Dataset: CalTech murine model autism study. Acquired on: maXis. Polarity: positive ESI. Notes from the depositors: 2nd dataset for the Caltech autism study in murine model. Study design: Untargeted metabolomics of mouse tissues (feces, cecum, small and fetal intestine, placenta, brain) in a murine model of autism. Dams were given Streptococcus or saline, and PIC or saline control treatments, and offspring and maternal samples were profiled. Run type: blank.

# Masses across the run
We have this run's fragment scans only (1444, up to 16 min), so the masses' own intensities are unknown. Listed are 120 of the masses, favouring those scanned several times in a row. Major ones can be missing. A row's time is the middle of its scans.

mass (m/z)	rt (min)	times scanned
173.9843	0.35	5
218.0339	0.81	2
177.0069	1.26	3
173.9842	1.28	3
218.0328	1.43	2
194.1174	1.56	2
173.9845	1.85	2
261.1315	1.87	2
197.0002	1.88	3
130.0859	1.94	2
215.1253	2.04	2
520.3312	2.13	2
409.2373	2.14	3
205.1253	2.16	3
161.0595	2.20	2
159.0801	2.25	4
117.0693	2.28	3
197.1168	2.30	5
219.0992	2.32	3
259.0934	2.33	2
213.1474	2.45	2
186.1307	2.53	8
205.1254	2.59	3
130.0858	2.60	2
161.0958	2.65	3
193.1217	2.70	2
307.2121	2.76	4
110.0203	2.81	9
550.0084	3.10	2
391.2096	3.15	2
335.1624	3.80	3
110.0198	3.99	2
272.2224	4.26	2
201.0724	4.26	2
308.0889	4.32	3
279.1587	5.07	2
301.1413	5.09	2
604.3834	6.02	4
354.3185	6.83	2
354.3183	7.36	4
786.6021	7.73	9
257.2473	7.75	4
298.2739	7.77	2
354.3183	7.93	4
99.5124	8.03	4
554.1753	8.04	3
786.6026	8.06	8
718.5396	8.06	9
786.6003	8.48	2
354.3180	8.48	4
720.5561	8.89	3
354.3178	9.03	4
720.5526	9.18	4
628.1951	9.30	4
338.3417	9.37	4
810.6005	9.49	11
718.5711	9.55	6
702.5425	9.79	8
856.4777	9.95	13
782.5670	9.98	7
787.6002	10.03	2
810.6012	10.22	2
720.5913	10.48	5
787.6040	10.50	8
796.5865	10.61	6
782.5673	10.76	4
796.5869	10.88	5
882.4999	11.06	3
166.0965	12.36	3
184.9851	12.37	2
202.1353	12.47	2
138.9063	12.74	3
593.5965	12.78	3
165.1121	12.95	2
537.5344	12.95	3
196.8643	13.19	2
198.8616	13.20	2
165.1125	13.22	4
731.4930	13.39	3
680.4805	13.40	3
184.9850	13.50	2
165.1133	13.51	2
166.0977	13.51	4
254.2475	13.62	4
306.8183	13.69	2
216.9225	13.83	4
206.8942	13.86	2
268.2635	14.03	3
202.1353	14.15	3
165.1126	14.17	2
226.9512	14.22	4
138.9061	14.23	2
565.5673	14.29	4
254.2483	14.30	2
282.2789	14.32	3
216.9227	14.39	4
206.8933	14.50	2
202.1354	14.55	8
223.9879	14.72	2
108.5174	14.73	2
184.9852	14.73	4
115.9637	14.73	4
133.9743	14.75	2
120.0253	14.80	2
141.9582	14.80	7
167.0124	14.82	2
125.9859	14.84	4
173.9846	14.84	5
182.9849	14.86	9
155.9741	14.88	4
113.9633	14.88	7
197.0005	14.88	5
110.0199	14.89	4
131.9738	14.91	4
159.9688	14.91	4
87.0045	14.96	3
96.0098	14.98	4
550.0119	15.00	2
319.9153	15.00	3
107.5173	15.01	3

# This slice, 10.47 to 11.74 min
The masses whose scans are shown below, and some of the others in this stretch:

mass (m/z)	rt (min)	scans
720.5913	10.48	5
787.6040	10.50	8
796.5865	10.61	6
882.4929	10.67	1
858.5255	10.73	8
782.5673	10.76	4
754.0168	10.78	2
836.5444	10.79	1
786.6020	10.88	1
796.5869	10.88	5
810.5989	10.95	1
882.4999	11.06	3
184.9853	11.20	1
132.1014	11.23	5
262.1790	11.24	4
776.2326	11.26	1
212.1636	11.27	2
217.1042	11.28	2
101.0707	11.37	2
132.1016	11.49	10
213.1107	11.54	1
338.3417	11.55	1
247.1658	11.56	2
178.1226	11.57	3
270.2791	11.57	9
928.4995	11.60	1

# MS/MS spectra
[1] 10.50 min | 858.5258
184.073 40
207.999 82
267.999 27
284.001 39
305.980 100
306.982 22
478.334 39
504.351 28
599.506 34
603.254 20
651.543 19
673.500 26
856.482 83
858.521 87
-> A weak lead: PS 40:6, C46H78NO10P, [M+Na]+.

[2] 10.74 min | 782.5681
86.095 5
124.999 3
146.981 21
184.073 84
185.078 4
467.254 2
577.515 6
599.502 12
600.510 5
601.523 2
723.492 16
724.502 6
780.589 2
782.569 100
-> The ion is C42H82NNaO8P+. Estimated probability 0.97. Likely class: Glycerophospholipids.
Peaks: m/z 86.095 C5H12N+ | m/z 146.981 C2H5NaO4P+ | m/z 723.492 C39H73NaO8P+ loss of C3H9N | m/z 782.569 C42H82NNaO8P+ precursor

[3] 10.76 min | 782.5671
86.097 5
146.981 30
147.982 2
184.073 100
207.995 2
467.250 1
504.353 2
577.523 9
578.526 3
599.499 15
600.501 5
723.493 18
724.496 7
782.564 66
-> The ion is C42H82NNaO8P+. Estimated probability 0.97.
Peaks: m/z 86.097 C5H12N+ | m/z 146.981 C2H5NaO4P+ | m/z 723.493 C39H73NaO8P+ loss of C3H9N | m/z 782.564 C42H82NNaO8P+ precursor

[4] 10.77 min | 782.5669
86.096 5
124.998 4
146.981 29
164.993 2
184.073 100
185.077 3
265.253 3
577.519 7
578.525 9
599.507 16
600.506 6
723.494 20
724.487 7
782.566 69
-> The ion is C42H82NNaO8P+. Estimated probability 0.97. Likely class: Glycerophospholipids.
Peaks: m/z 86.096 C5H12N+ | m/z 146.981 C2H5NaO4P+ | m/z 723.494 C39H73NaO8P+ loss of C3H9N | m/z 724.487 C38H72NNaO8P+ loss of C4H10 | m/z 782.566 C42H82NNaO8P+ precursor

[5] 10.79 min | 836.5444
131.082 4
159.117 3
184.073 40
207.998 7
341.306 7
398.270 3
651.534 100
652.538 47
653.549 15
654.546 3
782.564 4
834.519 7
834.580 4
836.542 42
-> [M+H]+ of PS 40:6, C46H78NO10P (rule-based lipid annotation).
Peaks: m/z 341.306 C21H41O3+ | m/z 653.549 C43H73O4+ | m/z 836.542 C46H79NO10P+ precursor

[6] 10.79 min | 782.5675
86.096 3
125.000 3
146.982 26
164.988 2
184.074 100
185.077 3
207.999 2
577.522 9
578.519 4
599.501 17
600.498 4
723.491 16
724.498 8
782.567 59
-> The ion is C42H82NNaO8P+. Estimated probability 0.97.
Peaks: m/z 146.982 C2H5NaO4P+ | m/z 723.491 C39H73NaO8P+ loss of C3H9N | m/z 782.567 C42H82NNaO8P+ precursor

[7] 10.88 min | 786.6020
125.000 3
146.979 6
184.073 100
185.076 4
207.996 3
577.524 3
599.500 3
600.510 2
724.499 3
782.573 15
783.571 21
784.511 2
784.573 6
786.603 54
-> The ion is C44H85NO8P+. Estimated probability 1.00.
Peaks: m/z 184.073 C5H15NO4P+ | m/z 786.603 C44H85NO8P+ precursor

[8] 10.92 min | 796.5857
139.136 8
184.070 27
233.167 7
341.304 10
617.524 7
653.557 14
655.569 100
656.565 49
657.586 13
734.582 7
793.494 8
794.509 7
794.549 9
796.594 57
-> Formula only (level 4): ion C45H83NO8P+; adduct uncertain.
Peaks: m/z 341.304 C21H41O3+ | m/z 655.569 C43H75O4+ | m/z 657.586 C43H77O4+ | m/z 734.582 C44H81NO5P+ loss of CH2O3

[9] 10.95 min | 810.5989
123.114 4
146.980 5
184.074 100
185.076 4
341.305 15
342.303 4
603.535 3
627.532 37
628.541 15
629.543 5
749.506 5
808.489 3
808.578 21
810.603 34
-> Ion C46H85NO8P+, likely [M+H]+ of C46H84NO8P; structure open. Estimated probability 0.94.
Peaks: m/z 184.074 C5H15NO4P+ | m/z 341.305 C21H41O3+ | m/z 627.532 C41H71O4+ | m/z 810.603 C46H85NO8P+ precursor

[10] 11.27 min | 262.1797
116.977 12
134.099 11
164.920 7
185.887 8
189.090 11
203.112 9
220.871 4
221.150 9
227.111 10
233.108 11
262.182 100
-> Best ion formula, uncertain: C16H24NO2+. This scan alone may not settle the call.

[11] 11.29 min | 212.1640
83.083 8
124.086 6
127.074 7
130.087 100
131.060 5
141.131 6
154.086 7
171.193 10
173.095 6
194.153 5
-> Ion C12H22NO2+, likely [M+H]+ of C12H21NO2; structure open. This scan alone may not settle the call. Estimated probability 0.81.
Peaks: m/z 127.074 C7H11O2+ loss of C5H11N | m/z 130.087 C6H12NO2+ loss of C6H10 | m/z 154.086 C8H12NO2+ loss of C4H10 | m/z 194.153 C12H20NO+ loss of H2O
Chance of each structure for C12H21NO2 [M+H]+: 1-(cyclohexylamino)cyclopentane-1-carboxylic acid, O=C(O)C1(NC2CCCCC2)CCCC1: 0.13 | cyclohexyl piperidine-2-carboxylate, O=C(OC1CCCCC1)C1CCCCN1: 0.04 | cyclohexyl piperidine-1-carboxylate, O=C(OC1CCCCC1)N1CCCCC1: 0.03 | not listed: 0.80

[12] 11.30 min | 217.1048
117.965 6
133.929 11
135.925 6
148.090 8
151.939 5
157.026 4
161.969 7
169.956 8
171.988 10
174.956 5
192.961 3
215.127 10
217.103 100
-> Reads as inorganic or metal-containing ion. This scan alone may not settle the call. Estimated probability 0.76.

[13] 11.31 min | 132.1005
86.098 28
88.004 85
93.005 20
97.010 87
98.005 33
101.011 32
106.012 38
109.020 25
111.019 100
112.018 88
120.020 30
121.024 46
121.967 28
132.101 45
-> The ion is C6H14NO2+. Some main peaks are unassigned, so the spectrum may be mixed.

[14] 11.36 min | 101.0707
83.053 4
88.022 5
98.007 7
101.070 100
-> Best ion formula, uncertain: C4H9N2O+. This scan alone may not settle the call.

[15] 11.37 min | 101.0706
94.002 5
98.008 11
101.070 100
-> The ion is C4H9N2O+. This scan alone may not settle the call.

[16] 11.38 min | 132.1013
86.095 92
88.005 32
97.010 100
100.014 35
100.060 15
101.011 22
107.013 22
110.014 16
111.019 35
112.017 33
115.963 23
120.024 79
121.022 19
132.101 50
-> The ion is C6H14NO2+. Some main peaks are unassigned, so the spectrum may be mixed.

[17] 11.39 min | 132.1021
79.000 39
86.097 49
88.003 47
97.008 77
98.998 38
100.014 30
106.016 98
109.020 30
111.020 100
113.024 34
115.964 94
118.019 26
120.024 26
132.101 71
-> The ion is C6H14NO2+. This scan alone may not settle the call. Some main peaks are unassigned, so the spectrum may be mixed.

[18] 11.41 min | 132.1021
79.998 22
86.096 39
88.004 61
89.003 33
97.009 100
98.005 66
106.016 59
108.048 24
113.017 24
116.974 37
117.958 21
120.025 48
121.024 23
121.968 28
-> Ion C6H14NO2+, likely [M+H]+ of C6H13NO2; structure open. Some main peaks are unassigned, so the spectrum may be mixed.

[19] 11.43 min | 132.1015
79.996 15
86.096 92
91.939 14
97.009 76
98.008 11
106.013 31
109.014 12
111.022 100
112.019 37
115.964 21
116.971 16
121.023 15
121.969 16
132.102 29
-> The ion is C6H14NO2+. Some main peaks are unassigned, so the spectrum may be mixed.

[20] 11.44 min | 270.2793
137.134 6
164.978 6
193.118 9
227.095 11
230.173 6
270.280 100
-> Best ion formula, uncertain: C17H36NO+. This scan alone may not settle the call.

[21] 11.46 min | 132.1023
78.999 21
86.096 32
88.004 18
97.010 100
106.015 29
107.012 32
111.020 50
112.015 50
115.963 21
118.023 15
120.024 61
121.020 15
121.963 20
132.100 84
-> Ion C6H14NO2+, likely [M+H]+ of C6H13NO2; structure open. Some main peaks are unassigned, so the spectrum may be mixed.

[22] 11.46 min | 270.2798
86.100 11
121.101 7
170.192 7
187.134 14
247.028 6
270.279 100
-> Best ion formula, uncertain: C17H36NO+. This scan alone may not settle the call.

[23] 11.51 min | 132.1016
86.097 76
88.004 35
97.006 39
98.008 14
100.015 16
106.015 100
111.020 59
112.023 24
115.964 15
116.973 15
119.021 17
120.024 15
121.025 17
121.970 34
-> The ion is C6H14NO2+. Some main peaks are unassigned, so the spectrum may be mixed.

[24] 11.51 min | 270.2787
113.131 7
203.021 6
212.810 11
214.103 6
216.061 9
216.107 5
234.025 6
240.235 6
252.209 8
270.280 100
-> Best ion formula, uncertain: C17H36NO+. This scan alone may not settle the call.

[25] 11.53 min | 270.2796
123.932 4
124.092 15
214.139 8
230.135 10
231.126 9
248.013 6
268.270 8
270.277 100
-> Best ion formula, uncertain: C17H36NO+. This scan alone may not settle the call.

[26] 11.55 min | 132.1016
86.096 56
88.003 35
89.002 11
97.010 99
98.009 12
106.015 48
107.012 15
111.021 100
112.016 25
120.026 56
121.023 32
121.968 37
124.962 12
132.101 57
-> The ion is C6H14NO2+. Some main peaks are unassigned, so the spectrum may be mixed.

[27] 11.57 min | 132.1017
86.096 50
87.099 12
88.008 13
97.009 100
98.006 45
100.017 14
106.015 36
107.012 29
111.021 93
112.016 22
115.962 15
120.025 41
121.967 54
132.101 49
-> The ion is C6H14NO2+. Some main peaks are unassigned, so the spectrum may be mixed.

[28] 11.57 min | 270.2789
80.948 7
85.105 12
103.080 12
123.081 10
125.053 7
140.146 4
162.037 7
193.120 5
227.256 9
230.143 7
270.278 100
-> Best ion formula, uncertain: C17H36NO+. This scan alone may not settle the call.

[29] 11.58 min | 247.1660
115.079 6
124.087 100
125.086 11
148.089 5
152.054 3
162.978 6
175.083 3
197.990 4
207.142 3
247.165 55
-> The ion is C12H19N6+. This scan alone may not settle the call. Estimated probability 0.94.
Peaks: m/z 124.087 C6H10N3+ | m/z 247.165 C12H19N6+ precursor

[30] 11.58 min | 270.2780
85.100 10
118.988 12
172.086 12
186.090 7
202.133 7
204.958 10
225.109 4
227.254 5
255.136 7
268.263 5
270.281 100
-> Best ion formula, uncertain: C17H36NO+. This scan alone may not settle the call.

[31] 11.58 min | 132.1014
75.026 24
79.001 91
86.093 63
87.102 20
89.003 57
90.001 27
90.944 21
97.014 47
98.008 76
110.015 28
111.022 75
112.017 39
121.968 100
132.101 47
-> Best ion formula, uncertain: C6H14NO2+. Some main peaks are unassigned, so the spectrum may be mixed.

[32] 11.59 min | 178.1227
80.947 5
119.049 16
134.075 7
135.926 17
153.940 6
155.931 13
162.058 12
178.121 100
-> The ion is C11H16NO+. This scan alone may not settle the call.

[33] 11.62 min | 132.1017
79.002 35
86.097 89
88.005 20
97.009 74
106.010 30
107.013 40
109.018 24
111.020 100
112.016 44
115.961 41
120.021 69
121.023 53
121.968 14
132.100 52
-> The ion is C6H14NO2+. Some main peaks are unassigned, so the spectrum may be mixed.

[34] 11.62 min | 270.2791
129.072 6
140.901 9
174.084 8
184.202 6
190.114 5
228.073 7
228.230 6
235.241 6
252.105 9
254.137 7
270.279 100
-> Best ion formula, uncertain: C17H36NO+.

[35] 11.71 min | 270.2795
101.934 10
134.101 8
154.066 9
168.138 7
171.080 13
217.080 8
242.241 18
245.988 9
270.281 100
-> Best ion formula, uncertain: C17H36NO+. This scan alone may not settle the call.

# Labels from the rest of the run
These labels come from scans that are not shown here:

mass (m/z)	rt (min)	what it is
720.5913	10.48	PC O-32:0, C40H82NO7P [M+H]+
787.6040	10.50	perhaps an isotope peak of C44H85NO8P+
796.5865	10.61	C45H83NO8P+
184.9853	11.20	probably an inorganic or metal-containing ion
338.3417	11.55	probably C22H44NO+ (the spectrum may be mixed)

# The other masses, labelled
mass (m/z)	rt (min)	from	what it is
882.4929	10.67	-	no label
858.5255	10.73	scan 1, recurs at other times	tentatively PS 40:6, C46H78NO10P [M+Na]+ (perhaps background, or a peak's tail)
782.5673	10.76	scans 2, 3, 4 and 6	C42H82NNaO8P+
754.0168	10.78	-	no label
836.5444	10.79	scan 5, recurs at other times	PS 40:6, C46H78NO10P [M+H]+ (perhaps background, or a peak's tail)
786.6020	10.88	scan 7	C44H85NO8P+
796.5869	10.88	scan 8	C45H83NO8P+
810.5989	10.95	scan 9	probably C46H84NO8P [M+H]+
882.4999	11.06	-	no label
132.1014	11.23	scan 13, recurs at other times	probably C6H14NO2+ (the spectrum may be mixed) (perhaps background, or a peak's tail)
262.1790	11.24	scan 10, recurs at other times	tentatively C16H24NO2+ (perhaps background, or a peak's tail)
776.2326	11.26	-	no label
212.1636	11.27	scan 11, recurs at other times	probably C12H21NO2 [M+H]+ (perhaps background, or a peak's tail)
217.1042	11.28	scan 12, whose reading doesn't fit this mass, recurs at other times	no label (perhaps background, or a peak's tail)
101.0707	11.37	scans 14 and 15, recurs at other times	tentatively C4H9N2O+ (perhaps background, or a peak's tail)
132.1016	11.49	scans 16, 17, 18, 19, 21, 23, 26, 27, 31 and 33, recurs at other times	probably C6H13NO2 [M+H]+ (the spectrum may be mixed) (perhaps background, or a peak's tail)
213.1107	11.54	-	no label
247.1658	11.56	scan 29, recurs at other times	probably C12H19N6+ (perhaps background, or a peak's tail)
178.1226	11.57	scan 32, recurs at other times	probably C11H16NO+ (perhaps background, or a peak's tail)
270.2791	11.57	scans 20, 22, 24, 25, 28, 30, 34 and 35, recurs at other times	tentatively C17H36NO+ (perhaps background, or a peak's tail)
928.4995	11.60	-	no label